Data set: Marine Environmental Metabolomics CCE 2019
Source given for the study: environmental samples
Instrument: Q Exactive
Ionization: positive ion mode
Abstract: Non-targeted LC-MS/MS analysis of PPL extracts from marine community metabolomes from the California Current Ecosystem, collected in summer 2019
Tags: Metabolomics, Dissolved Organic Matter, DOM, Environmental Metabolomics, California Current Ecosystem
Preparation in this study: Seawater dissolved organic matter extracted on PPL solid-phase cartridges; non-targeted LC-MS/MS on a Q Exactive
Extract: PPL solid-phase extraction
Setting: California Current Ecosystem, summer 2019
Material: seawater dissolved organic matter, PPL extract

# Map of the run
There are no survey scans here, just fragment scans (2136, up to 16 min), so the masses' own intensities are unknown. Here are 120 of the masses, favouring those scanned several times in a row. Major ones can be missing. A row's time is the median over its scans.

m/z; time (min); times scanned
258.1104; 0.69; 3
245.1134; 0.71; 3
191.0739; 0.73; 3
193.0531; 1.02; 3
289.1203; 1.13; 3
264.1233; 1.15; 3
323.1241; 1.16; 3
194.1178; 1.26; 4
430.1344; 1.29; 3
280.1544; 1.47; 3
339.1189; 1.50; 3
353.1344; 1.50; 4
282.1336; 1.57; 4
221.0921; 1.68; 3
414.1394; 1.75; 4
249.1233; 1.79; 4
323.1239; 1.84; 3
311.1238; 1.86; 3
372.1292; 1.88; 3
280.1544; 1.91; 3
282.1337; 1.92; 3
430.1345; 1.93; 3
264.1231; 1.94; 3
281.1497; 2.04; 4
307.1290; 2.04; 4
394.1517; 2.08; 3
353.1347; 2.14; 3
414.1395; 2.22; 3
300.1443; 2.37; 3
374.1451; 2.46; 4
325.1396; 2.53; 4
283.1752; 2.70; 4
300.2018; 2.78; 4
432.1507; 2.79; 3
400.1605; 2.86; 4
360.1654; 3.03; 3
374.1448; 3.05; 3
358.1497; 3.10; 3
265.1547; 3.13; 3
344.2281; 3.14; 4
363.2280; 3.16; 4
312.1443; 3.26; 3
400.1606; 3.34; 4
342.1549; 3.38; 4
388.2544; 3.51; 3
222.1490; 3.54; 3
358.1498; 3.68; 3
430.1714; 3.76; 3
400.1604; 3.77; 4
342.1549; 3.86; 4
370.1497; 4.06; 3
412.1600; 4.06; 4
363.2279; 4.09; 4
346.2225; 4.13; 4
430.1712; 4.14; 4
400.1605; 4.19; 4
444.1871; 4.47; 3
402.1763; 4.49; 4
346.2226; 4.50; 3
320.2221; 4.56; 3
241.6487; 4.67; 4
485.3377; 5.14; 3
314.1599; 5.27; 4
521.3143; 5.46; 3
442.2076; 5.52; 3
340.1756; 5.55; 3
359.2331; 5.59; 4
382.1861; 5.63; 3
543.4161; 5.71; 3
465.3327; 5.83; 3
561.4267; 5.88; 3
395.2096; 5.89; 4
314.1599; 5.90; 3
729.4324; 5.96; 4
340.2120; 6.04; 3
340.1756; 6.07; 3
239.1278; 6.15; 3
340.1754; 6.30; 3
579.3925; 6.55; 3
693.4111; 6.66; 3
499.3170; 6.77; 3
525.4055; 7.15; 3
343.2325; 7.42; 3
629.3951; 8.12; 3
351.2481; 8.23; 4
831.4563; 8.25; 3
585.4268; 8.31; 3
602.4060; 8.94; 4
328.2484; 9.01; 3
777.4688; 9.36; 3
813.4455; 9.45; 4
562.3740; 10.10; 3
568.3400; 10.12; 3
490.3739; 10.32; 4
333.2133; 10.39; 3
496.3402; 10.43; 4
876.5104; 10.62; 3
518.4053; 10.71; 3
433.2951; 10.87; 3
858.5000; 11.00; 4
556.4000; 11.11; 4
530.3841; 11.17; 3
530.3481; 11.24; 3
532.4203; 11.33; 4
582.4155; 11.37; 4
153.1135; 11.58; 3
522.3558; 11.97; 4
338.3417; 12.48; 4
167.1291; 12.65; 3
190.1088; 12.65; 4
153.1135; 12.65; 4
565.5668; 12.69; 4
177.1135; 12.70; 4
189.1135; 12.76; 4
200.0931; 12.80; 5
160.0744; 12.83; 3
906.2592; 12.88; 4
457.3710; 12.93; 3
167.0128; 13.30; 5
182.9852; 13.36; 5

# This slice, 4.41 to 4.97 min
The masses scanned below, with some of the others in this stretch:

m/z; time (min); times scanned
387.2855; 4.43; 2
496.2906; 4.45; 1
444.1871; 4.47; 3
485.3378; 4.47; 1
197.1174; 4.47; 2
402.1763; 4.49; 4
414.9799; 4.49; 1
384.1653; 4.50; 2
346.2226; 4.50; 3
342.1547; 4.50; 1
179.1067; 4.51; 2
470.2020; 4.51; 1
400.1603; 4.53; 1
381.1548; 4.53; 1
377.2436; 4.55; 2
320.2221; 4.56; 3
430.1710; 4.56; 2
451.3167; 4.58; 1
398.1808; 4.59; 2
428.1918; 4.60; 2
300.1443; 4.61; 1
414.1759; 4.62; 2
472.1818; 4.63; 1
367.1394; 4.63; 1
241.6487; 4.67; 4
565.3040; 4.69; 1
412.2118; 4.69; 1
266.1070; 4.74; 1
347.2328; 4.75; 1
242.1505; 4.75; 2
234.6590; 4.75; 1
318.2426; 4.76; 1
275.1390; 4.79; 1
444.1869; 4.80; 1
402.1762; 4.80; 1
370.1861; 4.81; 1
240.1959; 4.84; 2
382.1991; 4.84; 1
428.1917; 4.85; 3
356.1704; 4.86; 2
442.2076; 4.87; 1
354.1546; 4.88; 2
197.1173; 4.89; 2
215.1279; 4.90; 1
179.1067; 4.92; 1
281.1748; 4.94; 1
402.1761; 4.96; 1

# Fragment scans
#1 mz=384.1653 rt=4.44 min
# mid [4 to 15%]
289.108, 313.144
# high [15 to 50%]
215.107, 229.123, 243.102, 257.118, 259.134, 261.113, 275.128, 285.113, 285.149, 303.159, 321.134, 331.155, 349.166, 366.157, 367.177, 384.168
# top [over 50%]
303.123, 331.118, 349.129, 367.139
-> The ion is C18H26NO8+.
Assigned peaks: 215.107 C14H15O2+ | 229.123 C15H17O2+ | 243.102 C15H15O3+ | 257.118 C16H17O3+ | 259.134 C16H19O3+ | 261.113 C15H17O4+ | 275.128 C16H19O4+ | 285.113 C17H17O4+ | 289.108 C16H17O5+ | 303.123 C17H19O5+ | 321.134 C17H21O6+ (CH5NO2 lost) | 331.118 C18H19O6+ (2 H2O + NH3 lost) | 349.129 C18H21O7+ (H2O + NH3 lost) | 367.139 C18H23O8+ (NH3 lost) | 384.168 C18H26NO8+ (precursor)

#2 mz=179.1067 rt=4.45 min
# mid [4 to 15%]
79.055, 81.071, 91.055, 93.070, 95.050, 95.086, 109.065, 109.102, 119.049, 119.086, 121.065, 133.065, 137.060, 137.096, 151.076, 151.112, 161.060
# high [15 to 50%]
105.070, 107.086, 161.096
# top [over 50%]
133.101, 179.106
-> The ion is C11H15O2+.
Assigned peaks: 79.055 C6H7+ | 81.071 C6H9+ (C5H6O2 lost) | 91.055 C7H7+ (C4H8O2 lost) | 93.070 C7H9+ (C4H6O2 lost) | 95.050 C6H7O+ (C5H8O lost) | 95.086 C7H11+ (C4H4O2 lost) | 105.070 C8H9+ (C3H6O2 lost) | 107.086 C8H11+ (C3H4O2 lost) | 109.065 C7H9O+ (C4H6O lost) | 109.102 C8H13+ (C3H2O2 lost) | 119.049 C8H7O+ (C3H8O lost) | 119.086 C9H11+ (C2H4O2 lost) | 121.065 C8H9O+ (C3H6O lost) | 133.065 C9H9O+ (C2H6O lost) | 137.060 C8H9O2+ (C3H6 lost) | 137.096 C9H13O+ (C2H2O lost) | 151.076 C9H11O2+ (C2H4 lost) | 151.112 C10H15O+ (CO lost) | 161.096 C11H13O+ (H2O lost) | 179.106 C11H15O2+ (precursor)

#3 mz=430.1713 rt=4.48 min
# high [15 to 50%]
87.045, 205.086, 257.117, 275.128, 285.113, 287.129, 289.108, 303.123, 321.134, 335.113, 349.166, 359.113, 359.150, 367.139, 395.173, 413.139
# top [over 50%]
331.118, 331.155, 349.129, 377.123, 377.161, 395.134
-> Ion C19H28NO10+, likely [M+NH4]+ of C19H24O10; structure open.
Assigned peaks: 87.045 C4H7O2+ | 205.086 C12H13O3+ | 275.128 C16H19O4+ | 285.113 C17H17O4+ | 287.129 C17H19O4+ | 289.108 C16H17O5+ | 303.123 C17H19O5+ | 321.134 C17H21O6+ | 331.118 C18H19O6+ | 335.113 C17H19O7+ | 349.129 C18H21O7+ | 367.139 C18H23O8+ (CH5NO2 lost) | 395.134 C19H23O9+ (H2O + NH3 lost)

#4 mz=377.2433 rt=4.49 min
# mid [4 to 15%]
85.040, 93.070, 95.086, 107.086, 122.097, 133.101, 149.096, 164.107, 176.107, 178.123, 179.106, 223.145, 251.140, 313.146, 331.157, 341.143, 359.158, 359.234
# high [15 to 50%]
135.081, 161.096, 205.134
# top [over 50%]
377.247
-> Ion formula probably C21H33N2O4+.
Assigned peaks: 85.040 C3H5N2O+ | 93.070 C7H9+ | 95.086 C7H11+ | 107.086 C8H11+ | 122.097 C8H12N+ | 135.081 C9H11O+ | 149.096 C10H13O+ | 161.096 C11H13O+ | 164.107 C10H14NO+ | 176.107 C11H14NO+ | 178.123 C11H16NO+ | 205.134 C12H17N2O+ | 223.145 C12H19N2O2+ | 251.140 C13H19N2O3+ | 359.234 C21H31N2O3+ (H2O lost) | 377.247 C21H33N2O4+ (precursor)

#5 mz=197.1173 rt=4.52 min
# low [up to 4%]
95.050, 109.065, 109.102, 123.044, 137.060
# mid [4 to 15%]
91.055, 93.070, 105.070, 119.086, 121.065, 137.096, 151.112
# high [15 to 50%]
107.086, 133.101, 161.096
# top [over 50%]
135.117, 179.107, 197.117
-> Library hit: Loliolide; C11H16O3; [M+H]+; CC1(C)CC(O)CC2(C)OC(=O)C=C12. (Benzofurans).
Assigned peaks: 91.055 C7H7+ | 93.070 C7H9+ | 95.050 C6H7O+ | 105.070 C8H9+ (C3H8O3 lost) | 107.086 C8H11+ (C3H6O3 lost) | 109.065 C7H9O+ (C4H8O2 lost) | 109.102 C8H13+ (C3H4O3 lost) | 119.086 C9H11+ (C2H6O3 lost) | 121.065 C8H9O+ (C3H8O2 lost) | 123.044 C7H7O2+ (C4H10O lost) | 135.117 C10H15+ (CH2O3 lost) | 137.060 C8H9O2+ (C3H8O lost) | 137.096 C9H13O+ (C2H4O2 lost) | 151.112 C10H15O+ (CH2O2 lost) | 161.096 C11H13O+ (2 H2O lost) | 179.107 C11H15O2+ (H2O lost) | 197.117 C11H17O3+ (precursor)

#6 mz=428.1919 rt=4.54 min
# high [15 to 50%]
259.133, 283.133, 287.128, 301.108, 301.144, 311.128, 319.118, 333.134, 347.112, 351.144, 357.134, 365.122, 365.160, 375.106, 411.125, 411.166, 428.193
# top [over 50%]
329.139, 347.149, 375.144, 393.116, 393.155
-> Ion C20H30NO9+, likely [M+NH4]+ of C20H26O9; structure open.
Assigned peaks: 259.133 C16H19O3+ | 283.133 C18H19O3+ | 287.128 C17H19O4+ | 301.108 C17H17O5+ | 301.144 C18H21O4+ | 311.128 C19H19O4+ | 319.118 C17H19O6+ | 329.139 C19H21O5+ | 333.134 C18H21O6+ | 347.149 C19H23O6+ | 357.134 C20H21O6+ | 365.160 C19H25O7+ (CH5NO2 lost) | 375.144 C20H23O7+ (2 H2O + NH3 lost) | 393.155 C20H25O8+ (H2O + NH3 lost) | 411.166 C20H27O9+ (NH3 lost) | 428.193 C20H30NO9+ (precursor)

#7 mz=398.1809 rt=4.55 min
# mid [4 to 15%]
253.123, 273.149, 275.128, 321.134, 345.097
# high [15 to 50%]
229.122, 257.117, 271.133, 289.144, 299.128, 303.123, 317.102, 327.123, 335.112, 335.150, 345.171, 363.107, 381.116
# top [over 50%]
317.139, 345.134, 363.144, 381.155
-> Ion C19H28NO8+, likely [M+NH4]+ of C19H24O8; structure open.
Assigned peaks: 229.122 C15H17O2+ | 253.123 C17H17O2+ | 257.117 C16H17O3+ | 271.133 C17H19O3+ | 273.149 C17H21O3+ | 275.128 C16H19O4+ | 289.144 C17H21O4+ | 299.128 C18H19O4+ | 303.123 C17H19O5+ | 317.102 C17H17O6+ | 317.139 C18H21O5+ | 321.134 C17H21O6+ (C2H7NO2 lost) | 327.123 C19H19O5+ | 335.150 C18H23O6+ (CH5NO2 lost) | 345.134 C19H21O6+ (2 H2O + NH3 lost) | 363.144 C19H23O7+ (H2O + NH3 lost) | 381.155 C19H25O8+ (NH3 lost)

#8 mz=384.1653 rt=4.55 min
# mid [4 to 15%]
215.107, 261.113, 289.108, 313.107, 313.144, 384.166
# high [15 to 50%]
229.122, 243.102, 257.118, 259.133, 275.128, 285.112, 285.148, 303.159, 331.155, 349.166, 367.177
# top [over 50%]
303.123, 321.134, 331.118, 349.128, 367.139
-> Ion C18H26NO8+, likely [M+NH4]+ of C18H22O8; structure open.
Assigned peaks: 215.107 C14H15O2+ | 243.102 C15H15O3+ | 257.118 C16H17O3+ | 259.133 C16H19O3+ | 261.113 C15H17O4+ | 275.128 C16H19O4+ | 285.112 C17H17O4+ | 289.108 C16H17O5+ | 303.123 C17H19O5+ | 321.134 C17H21O6+ (CH5NO2 lost) | 349.128 C18H21O7+ (H2O + NH3 lost) | 367.139 C18H23O8+ (NH3 lost) | 384.166 C18H26NO8+ (precursor)

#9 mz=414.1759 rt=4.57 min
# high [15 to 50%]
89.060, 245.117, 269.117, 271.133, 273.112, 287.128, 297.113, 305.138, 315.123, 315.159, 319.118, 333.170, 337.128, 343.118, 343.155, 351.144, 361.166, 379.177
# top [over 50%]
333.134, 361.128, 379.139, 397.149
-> Ion C19H28NO9+, likely [M+NH4]+ of C19H24O9; structure open.
Assigned peaks: 89.060 C4H9O2+ | 245.117 C15H17O3+ | 269.117 C17H17O3+ | 271.133 C17H19O3+ | 273.112 C16H17O4+ | 287.128 C17H19O4+ | 297.113 C18H17O4+ | 305.138 C17H21O5+ | 315.123 C18H19O5+ | 319.118 C17H19O6+ | 333.134 C18H21O6+ | 337.128 C17H21O7+ (C2H7NO2 lost) | 351.144 C18H23O7+ (CH5NO2 lost) | 379.139 C19H23O8+ (H2O + NH3 lost)

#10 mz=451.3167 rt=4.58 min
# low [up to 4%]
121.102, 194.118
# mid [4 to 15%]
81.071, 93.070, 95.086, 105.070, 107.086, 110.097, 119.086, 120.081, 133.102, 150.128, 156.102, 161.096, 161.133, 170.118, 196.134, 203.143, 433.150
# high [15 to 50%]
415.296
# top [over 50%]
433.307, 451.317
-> The ion is C25H43N2O5+.
Assigned peaks: 81.071 C6H9+ | 93.070 C7H9+ | 95.086 C7H11+ | 105.070 C8H9+ | 107.086 C8H11+ | 110.097 C7H12N+ | 119.086 C9H11+ | 120.081 C8H10N+ | 150.128 C10H16N+ | 156.102 C8H14NO2+ | 161.096 C11H13O+ | 161.133 C12H17+ | 170.118 C9H16NO2+ | 194.118 C11H16NO2+ | 196.134 C11H18NO2+ | 203.143 C14H19O+ | 415.296 C25H39N2O3+ (2 H2O lost) | 433.307 C25H41N2O4+ (H2O lost) | 451.317 C25H43N2O5+ (precursor)

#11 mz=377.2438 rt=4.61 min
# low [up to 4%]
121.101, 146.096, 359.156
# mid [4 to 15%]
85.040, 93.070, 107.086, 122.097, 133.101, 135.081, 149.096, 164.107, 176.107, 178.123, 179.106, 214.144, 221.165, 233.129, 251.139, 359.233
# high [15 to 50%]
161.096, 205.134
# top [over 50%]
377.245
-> Ion formula probably C21H33N2O4+.
Assigned peaks: 85.040 C3H5N2O+ | 93.070 C7H9+ | 107.086 C8H11+ | 121.101 C9H13+ | 122.097 C8H12N+ | 135.081 C9H11O+ | 146.096 C10H12N+ | 149.096 C10H13O+ | 161.096 C11H13O+ | 164.107 C10H14NO+ | 176.107 C11H14NO+ | 178.123 C11H16NO+ | 179.106 C11H15O2+ | 205.134 C12H17N2O+ | 214.144 C11H20NO3+ | 221.165 C13H21N2O+ | 233.129 C13H17N2O2+ | 251.139 C13H19N2O3+ | 359.233 C21H31N2O3+ (H2O lost) | 377.245 C21H33N2O4+ (precursor)

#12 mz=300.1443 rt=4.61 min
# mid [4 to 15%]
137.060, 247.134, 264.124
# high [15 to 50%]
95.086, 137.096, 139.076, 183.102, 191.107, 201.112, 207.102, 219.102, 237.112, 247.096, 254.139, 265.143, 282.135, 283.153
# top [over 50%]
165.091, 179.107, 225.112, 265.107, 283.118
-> The ion is C14H22NO6+. Class: Carboxylic acids and derivatives.
Assigned peaks: 95.086 C7H11+ | 137.060 C8H9O2+ | 137.096 C9H13O+ | 139.076 C8H11O2+ | 165.091 C10H13O2+ | 179.107 C11H15O2+ | 183.102 C10H15O3+ | 191.107 C12H15O2+ | 201.112 C10H17O4+ (C4H5NO2 lost) | 207.102 C12H15O3+ (C2H7NO3 lost) | 219.102 C13H15O3+ | 225.112 C12H17O4+ (C2H5NO2 lost) | 237.112 C13H17O4+ (CH5NO2 lost) | 264.124 C14H18NO4+ (2 H2O lost) | 265.107 C14H17O5+ (H2O + NH3 lost) | 282.135 C14H20NO5+ (H2O lost) | 283.118 C14H19O6+ (NH3 lost)

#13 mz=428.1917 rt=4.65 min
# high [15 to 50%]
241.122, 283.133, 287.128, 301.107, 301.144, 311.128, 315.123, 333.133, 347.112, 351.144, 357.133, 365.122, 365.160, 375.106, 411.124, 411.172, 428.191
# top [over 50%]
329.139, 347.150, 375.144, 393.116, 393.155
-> Ion C20H30NO9+, likely [M+NH4]+ of C20H26O9; structure open.
Assigned peaks: 283.133 C18H19O3+ | 287.128 C17H19O4+ | 301.107 C17H17O5+ | 301.144 C18H21O4+ | 315.123 C18H19O5+ | 329.139 C19H21O5+ | 333.133 C18H21O6+ | 347.150 C19H23O6+ | 351.144 C18H23O7+ (C2H7NO2 lost) | 365.160 C19H25O7+ (CH5NO2 lost) | 375.144 C20H23O7+ (2 H2O + NH3 lost) | 393.155 C20H25O8+ (H2O + NH3 lost) | 428.191 C20H30NO9+ (precursor)

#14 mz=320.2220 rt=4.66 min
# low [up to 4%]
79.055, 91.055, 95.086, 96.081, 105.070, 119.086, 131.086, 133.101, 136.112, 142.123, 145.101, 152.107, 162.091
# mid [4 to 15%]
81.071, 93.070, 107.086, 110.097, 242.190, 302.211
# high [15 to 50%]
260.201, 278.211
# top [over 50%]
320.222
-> The ion is C19H30NO3+.
Assigned peaks: 79.055 C6H7+ | 81.071 C6H9+ | 91.055 C7H7+ | 93.070 C7H9+ | 95.086 C7H11+ | 96.081 C6H10N+ | 105.070 C8H9+ | 107.086 C8H11+ | 110.097 C7H12N+ | 119.086 C9H11+ | 131.086 C10H11+ | 136.112 C9H14N+ | 142.123 C8H16NO+ | 152.107 C9H14NO+ | 162.091 C10H12NO+ | 242.190 C17H24N+ (C2H6O3 lost) | 260.201 C17H26NO+ (C2H4O2 lost) | 278.211 C17H28NO2+ (C2H2O lost) | 320.222 C19H30NO3+ (precursor)

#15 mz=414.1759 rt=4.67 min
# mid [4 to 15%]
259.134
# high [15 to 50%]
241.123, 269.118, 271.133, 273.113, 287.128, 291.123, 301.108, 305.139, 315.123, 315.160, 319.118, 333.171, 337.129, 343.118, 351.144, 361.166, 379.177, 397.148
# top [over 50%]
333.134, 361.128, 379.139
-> Ion C19H28NO9+, likely [M+NH4]+ of C19H24O9; structure open.
Assigned peaks: 241.123 C16H17O2+ | 259.134 C16H19O3+ | 269.118 C17H17O3+ | 271.133 C17H19O3+ | 273.113 C16H17O4+ | 287.128 C17H19O4+ | 291.123 C16H19O5+ | 301.108 C17H17O5+ | 305.139 C17H21O5+ | 315.123 C18H19O5+ | 319.118 C17H19O6+ | 333.134 C18H21O6+ | 337.129 C17H21O7+ (C2H7NO2 lost) | 343.118 C19H19O6+ | 351.144 C18H23O7+ (CH5NO2 lost) | 361.128 C19H21O7+ (2 H2O + NH3 lost) | 379.139 C19H23O8+ (H2O + NH3 lost)

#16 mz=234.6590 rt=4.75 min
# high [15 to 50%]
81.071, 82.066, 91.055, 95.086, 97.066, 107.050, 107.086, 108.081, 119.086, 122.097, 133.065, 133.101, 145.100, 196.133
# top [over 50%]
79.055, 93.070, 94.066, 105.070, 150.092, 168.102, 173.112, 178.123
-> No formula scored well. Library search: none.

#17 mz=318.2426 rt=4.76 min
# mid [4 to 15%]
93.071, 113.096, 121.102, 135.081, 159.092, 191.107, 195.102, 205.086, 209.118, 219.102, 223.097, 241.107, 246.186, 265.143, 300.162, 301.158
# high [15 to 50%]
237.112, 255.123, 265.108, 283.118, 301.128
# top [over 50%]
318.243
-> Ion formula probably C20H32NO2+.

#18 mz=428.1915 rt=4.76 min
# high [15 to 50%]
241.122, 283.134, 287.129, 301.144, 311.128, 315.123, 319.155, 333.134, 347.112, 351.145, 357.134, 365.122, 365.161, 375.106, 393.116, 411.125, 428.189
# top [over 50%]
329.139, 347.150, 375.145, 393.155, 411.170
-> Ion C20H30NO9+, likely [M+NH4]+ of C20H26O9; structure open.
Assigned peaks: 283.134 C18H19O3+ | 287.129 C17H19O4+ | 301.144 C18H21O4+ | 311.128 C19H19O4+ | 315.123 C18H19O5+ | 319.155 C18H23O5+ | 329.139 C19H21O5+ | 333.134 C18H21O6+ | 347.150 C19H23O6+ | 351.145 C18H23O7+ (C2H7NO2 lost) | 357.134 C20H21O6+ | 365.161 C19H25O7+ (CH5NO2 lost) | 375.145 C20H23O7+ (2 H2O + NH3 lost) | 393.155 C20H25O8+ (H2O + NH3 lost) | 428.189 C20H30NO9+ (precursor)

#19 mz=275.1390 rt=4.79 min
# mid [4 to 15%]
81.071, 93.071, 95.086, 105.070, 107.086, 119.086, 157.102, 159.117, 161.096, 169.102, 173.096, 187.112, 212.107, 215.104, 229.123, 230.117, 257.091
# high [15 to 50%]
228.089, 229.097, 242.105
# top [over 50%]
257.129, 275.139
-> Ion C15H19N2O3+, likely [M+H]+ of C15H18N2O3; structure open.
Assigned peaks: 81.071 C6H9+ | 93.071 C7H9+ | 95.086 C7H11+ | 105.070 C8H9+ | 107.086 C8H11+ | 119.086 C9H11+ | 157.102 C12H13+ | 159.117 C12H15+ | 161.096 C11H13O+ | 169.102 C13H13+ | 173.096 C12H13O+ | 187.112 C13H15O+ (C2H4N2O2 lost) | 212.107 C14H14NO+ (CH5NO2 lost) | 229.097 C13H13N2O2+ (C2H6O lost) | 242.105 C14H14N2O2+• | 257.129 C15H17N2O2+ (H2O lost) | 275.139 C15H19N2O3+ (precursor)

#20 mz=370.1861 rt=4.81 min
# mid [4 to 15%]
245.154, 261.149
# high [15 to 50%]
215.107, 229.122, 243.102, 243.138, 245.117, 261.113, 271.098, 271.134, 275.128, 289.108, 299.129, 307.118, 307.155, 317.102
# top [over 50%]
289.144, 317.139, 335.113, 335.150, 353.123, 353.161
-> Ion C18H28NO7+, likely [M+NH4]+ of C18H24O7; structure open.
Assigned peaks: 229.122 C15H17O2+ | 243.102 C15H15O3+ | 243.138 C16H19O2+ | 245.117 C15H17O3+ | 245.154 C16H21O2+ | 261.113 C15H17O4+ | 261.149 C16H21O3+ | 271.098 C16H15O4+ | 271.134 C17H19O3+ | 275.128 C16H19O4+ | 289.108 C16H17O5+ | 289.144 C17H21O4+ | 299.129 C18H19O4+ | 307.118 C16H19O6+ | 307.155 C17H23O5+ (CH5NO2 lost) | 317.139 C18H21O5+ (2 H2O + NH3 lost) | 335.150 C18H23O6+ (H2O + NH3 lost) | 353.161 C18H25O7+ (NH3 lost)

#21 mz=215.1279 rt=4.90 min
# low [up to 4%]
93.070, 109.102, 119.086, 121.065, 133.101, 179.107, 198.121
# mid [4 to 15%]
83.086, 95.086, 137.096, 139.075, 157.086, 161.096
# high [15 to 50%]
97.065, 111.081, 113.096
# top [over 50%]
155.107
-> The ion is C11H19O4+. Class: Keto acids and derivatives.
Assigned peaks: 83.086 C6H11+ | 95.086 C7H11+ | 97.065 C6H9O+ | 111.081 C7H11O+ | 113.096 C7H13O+ | 137.096 C9H13O+ (C2H6O3 lost) | 139.075 C8H11O2+ (C3H8O2 lost) | 155.107 C9H15O2+ (C2H4O2 lost) | 157.086 C8H13O3+ (C3H6O lost) | 161.096 C11H13O+ (3 H2O lost)

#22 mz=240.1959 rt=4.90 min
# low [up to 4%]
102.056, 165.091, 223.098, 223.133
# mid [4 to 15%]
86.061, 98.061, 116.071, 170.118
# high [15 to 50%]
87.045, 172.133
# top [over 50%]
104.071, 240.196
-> Ion C14H26NO2+, likely [M+H]+ of C14H25NO2; structure open.
Possible structures for C14H25NO2 [M+H]+ (probability): CC(C)=CCN(CC=C(C)C)CCCC(=O)O (in silico), p=0.11 | something else, p=0.89
Assigned peaks: 86.061 C4H8NO+ | 87.045 C4H7O2+ | 98.061 C5H8NO+ | 104.071 C4H10NO2+ | 116.071 C5H10NO2+ | 170.118 C9H16NO2+ (C5H10 lost) | 172.133 C9H18NO2+ (C5H8 lost) | 240.196 C14H26NO2+ (precursor)

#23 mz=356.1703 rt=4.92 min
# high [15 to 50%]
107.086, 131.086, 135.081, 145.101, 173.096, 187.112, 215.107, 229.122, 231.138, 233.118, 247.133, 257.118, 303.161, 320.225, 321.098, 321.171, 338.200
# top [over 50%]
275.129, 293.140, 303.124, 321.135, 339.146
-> Ion C17H26NO7+, likely [M+NH4]+ of C17H22O7; structure open.
Assigned peaks: 107.086 C8H11+ | 131.086 C10H11+ | 135.081 C9H11O+ | 173.096 C12H13O+ | 187.112 C13H15O+ | 215.107 C14H15O2+ | 229.122 C15H17O2+ | 231.138 C15H19O2+ | 233.118 C14H17O3+ | 247.133 C15H19O3+ | 257.118 C16H17O3+ | 275.129 C16H19O4+ | 293.140 C16H21O5+ (CH5NO2 lost) | 303.124 C17H19O5+ (2 H2O + NH3 lost) | 321.135 C17H21O6+ (H2O + NH3 lost) | 339.146 C17H23O7+ (NH3 lost)

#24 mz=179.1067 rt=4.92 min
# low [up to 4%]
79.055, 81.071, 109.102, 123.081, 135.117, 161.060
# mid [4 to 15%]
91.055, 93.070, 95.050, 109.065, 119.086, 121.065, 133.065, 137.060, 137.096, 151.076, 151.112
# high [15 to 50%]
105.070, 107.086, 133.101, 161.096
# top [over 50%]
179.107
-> The ion is C11H15O2+.
Assigned peaks: 79.055 C6H7+ | 81.071 C6H9+ (C5H6O2 lost) | 91.055 C7H7+ (C4H8O2 lost) | 93.070 C7H9+ (C4H6O2 lost) | 95.050 C6H7O+ (C5H8O lost) | 105.070 C8H9+ (C3H6O2 lost) | 107.086 C8H11+ (C3H4O2 lost) | 109.065 C7H9O+ (C4H6O lost) | 109.102 C8H13+ (C3H2O2 lost) | 119.086 C9H11+ (C2H4O2 lost) | 121.065 C8H9O+ (C3H6O lost) | 123.081 C8H11O+ (C3H4O lost) | 133.065 C9H9O+ (C2H6O lost) | 135.117 C10H15+ (CO2 lost) | 137.060 C8H9O2+ (C3H6 lost) | 137.096 C9H13O+ (C2H2O lost) | 151.076 C9H11O2+ (C2H4 lost) | 151.112 C10H15O+ (CO lost) | 161.096 C11H13O+ (H2O lost) | 179.107 C11H15O2+ (precursor)

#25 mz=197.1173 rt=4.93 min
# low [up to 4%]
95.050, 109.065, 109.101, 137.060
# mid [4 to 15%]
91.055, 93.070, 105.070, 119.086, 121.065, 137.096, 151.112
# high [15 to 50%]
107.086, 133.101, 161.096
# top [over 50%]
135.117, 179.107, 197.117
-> Loliolide, C11H16O3, [M+H]+, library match (level 2). SMILES CC1(C)CC(O)CC2(C)OC(=O)C=C12 A positional isomer or stereoisomer could give the same spectrum.
Assigned peaks: 91.055 C7H7+ | 93.070 C7H9+ | 95.050 C6H7O+ | 105.070 C8H9+ (C3H8O3 lost) | 107.086 C8H11+ (C3H6O3 lost) | 109.065 C7H9O+ (C4H8O2 lost) | 109.101 C8H13+ (C3H4O3 lost) | 119.086 C9H11+ (C2H6O3 lost) | 121.065 C8H9O+ (C3H8O2 lost) | 135.117 C10H15+ (CH2O3 lost) | 137.060 C8H9O2+ (C3H8O lost) | 137.096 C9H13O+ (C2H4O2 lost) | 151.112 C10H15O+ (CH2O2 lost) | 161.096 C11H13O+ (2 H2O lost) | 179.107 C11H15O2+ (H2O lost) | 197.117 C11H17O3+ (precursor)

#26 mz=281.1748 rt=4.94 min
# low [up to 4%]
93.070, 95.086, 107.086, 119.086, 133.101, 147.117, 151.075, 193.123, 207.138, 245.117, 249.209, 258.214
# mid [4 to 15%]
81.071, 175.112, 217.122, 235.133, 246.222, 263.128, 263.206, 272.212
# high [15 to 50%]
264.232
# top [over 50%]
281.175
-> The ion is C16H25O4+.

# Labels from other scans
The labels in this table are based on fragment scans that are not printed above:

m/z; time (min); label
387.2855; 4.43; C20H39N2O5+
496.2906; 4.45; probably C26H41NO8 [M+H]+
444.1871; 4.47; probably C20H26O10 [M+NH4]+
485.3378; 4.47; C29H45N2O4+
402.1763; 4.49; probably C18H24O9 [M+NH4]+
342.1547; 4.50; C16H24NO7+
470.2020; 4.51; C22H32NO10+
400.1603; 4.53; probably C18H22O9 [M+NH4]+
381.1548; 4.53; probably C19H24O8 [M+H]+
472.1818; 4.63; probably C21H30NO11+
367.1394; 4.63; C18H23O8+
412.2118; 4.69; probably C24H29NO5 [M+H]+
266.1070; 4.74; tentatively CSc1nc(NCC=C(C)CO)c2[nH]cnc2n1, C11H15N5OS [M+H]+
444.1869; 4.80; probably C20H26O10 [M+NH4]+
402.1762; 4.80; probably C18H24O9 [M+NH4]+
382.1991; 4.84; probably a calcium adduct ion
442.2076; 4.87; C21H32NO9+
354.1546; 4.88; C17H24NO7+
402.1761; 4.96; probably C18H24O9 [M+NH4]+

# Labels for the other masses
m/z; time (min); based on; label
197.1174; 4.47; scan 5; putatively Loliolide, C11H16O3 [M+H]+
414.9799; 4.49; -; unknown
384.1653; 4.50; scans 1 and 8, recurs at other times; probably C18H22O8 [M+NH4]+ (perhaps background, or a peak's tail)
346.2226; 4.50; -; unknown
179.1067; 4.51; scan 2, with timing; probably [M+H-H2O]+ of the molecule that gives 197.1174 (putatively Loliolide)
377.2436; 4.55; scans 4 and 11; tentatively C21H33N2O4+
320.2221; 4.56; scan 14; C19H30NO3+
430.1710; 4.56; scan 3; probably C19H24O10 [M+NH4]+
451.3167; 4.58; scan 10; C25H43N2O5+
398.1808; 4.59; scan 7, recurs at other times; probably C19H24O8 [M+NH4]+ (perhaps background, or a peak's tail)
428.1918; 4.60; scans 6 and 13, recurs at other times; probably C20H26O9 [M+NH4]+ (perhaps background, or a peak's tail)
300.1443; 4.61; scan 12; C14H22NO6+
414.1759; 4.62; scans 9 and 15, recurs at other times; probably C19H24O9 [M+NH4]+ (perhaps background, or a peak's tail)
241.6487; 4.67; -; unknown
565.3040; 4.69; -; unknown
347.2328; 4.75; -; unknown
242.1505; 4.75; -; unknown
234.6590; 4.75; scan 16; unknown
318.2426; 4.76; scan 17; tentatively C20H32NO2+
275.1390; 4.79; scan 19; probably C15H18N2O3 [M+H]+
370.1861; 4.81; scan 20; probably C18H24O7 [M+NH4]+
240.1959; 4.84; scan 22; probably C14H25NO2 [M+H]+
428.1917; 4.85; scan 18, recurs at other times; probably C20H26O9 [M+NH4]+ (perhaps background, or a peak's tail)
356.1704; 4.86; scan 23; probably C17H22O7 [M+NH4]+
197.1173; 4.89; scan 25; putatively Loliolide, C11H16O3 [M+H]+
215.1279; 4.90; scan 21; C11H19O4+
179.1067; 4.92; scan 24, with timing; probably [M+H-H2O]+ of the molecule that gives 197.1173 (putatively Loliolide)
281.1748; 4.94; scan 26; probably C16H25O4+

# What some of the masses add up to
- At 4.47 min, 2 masses probably come from one molecule, putatively Loliolide (C11H16O3): 197.1174 [M+H]+ and 179.1067 [M+H-H2O]+.
- At 4.89 min, 2 masses probably come from one molecule, putatively Loliolide (C11H16O3): 197.1173 [M+H]+ and 179.1067 [M+H-H2O]+.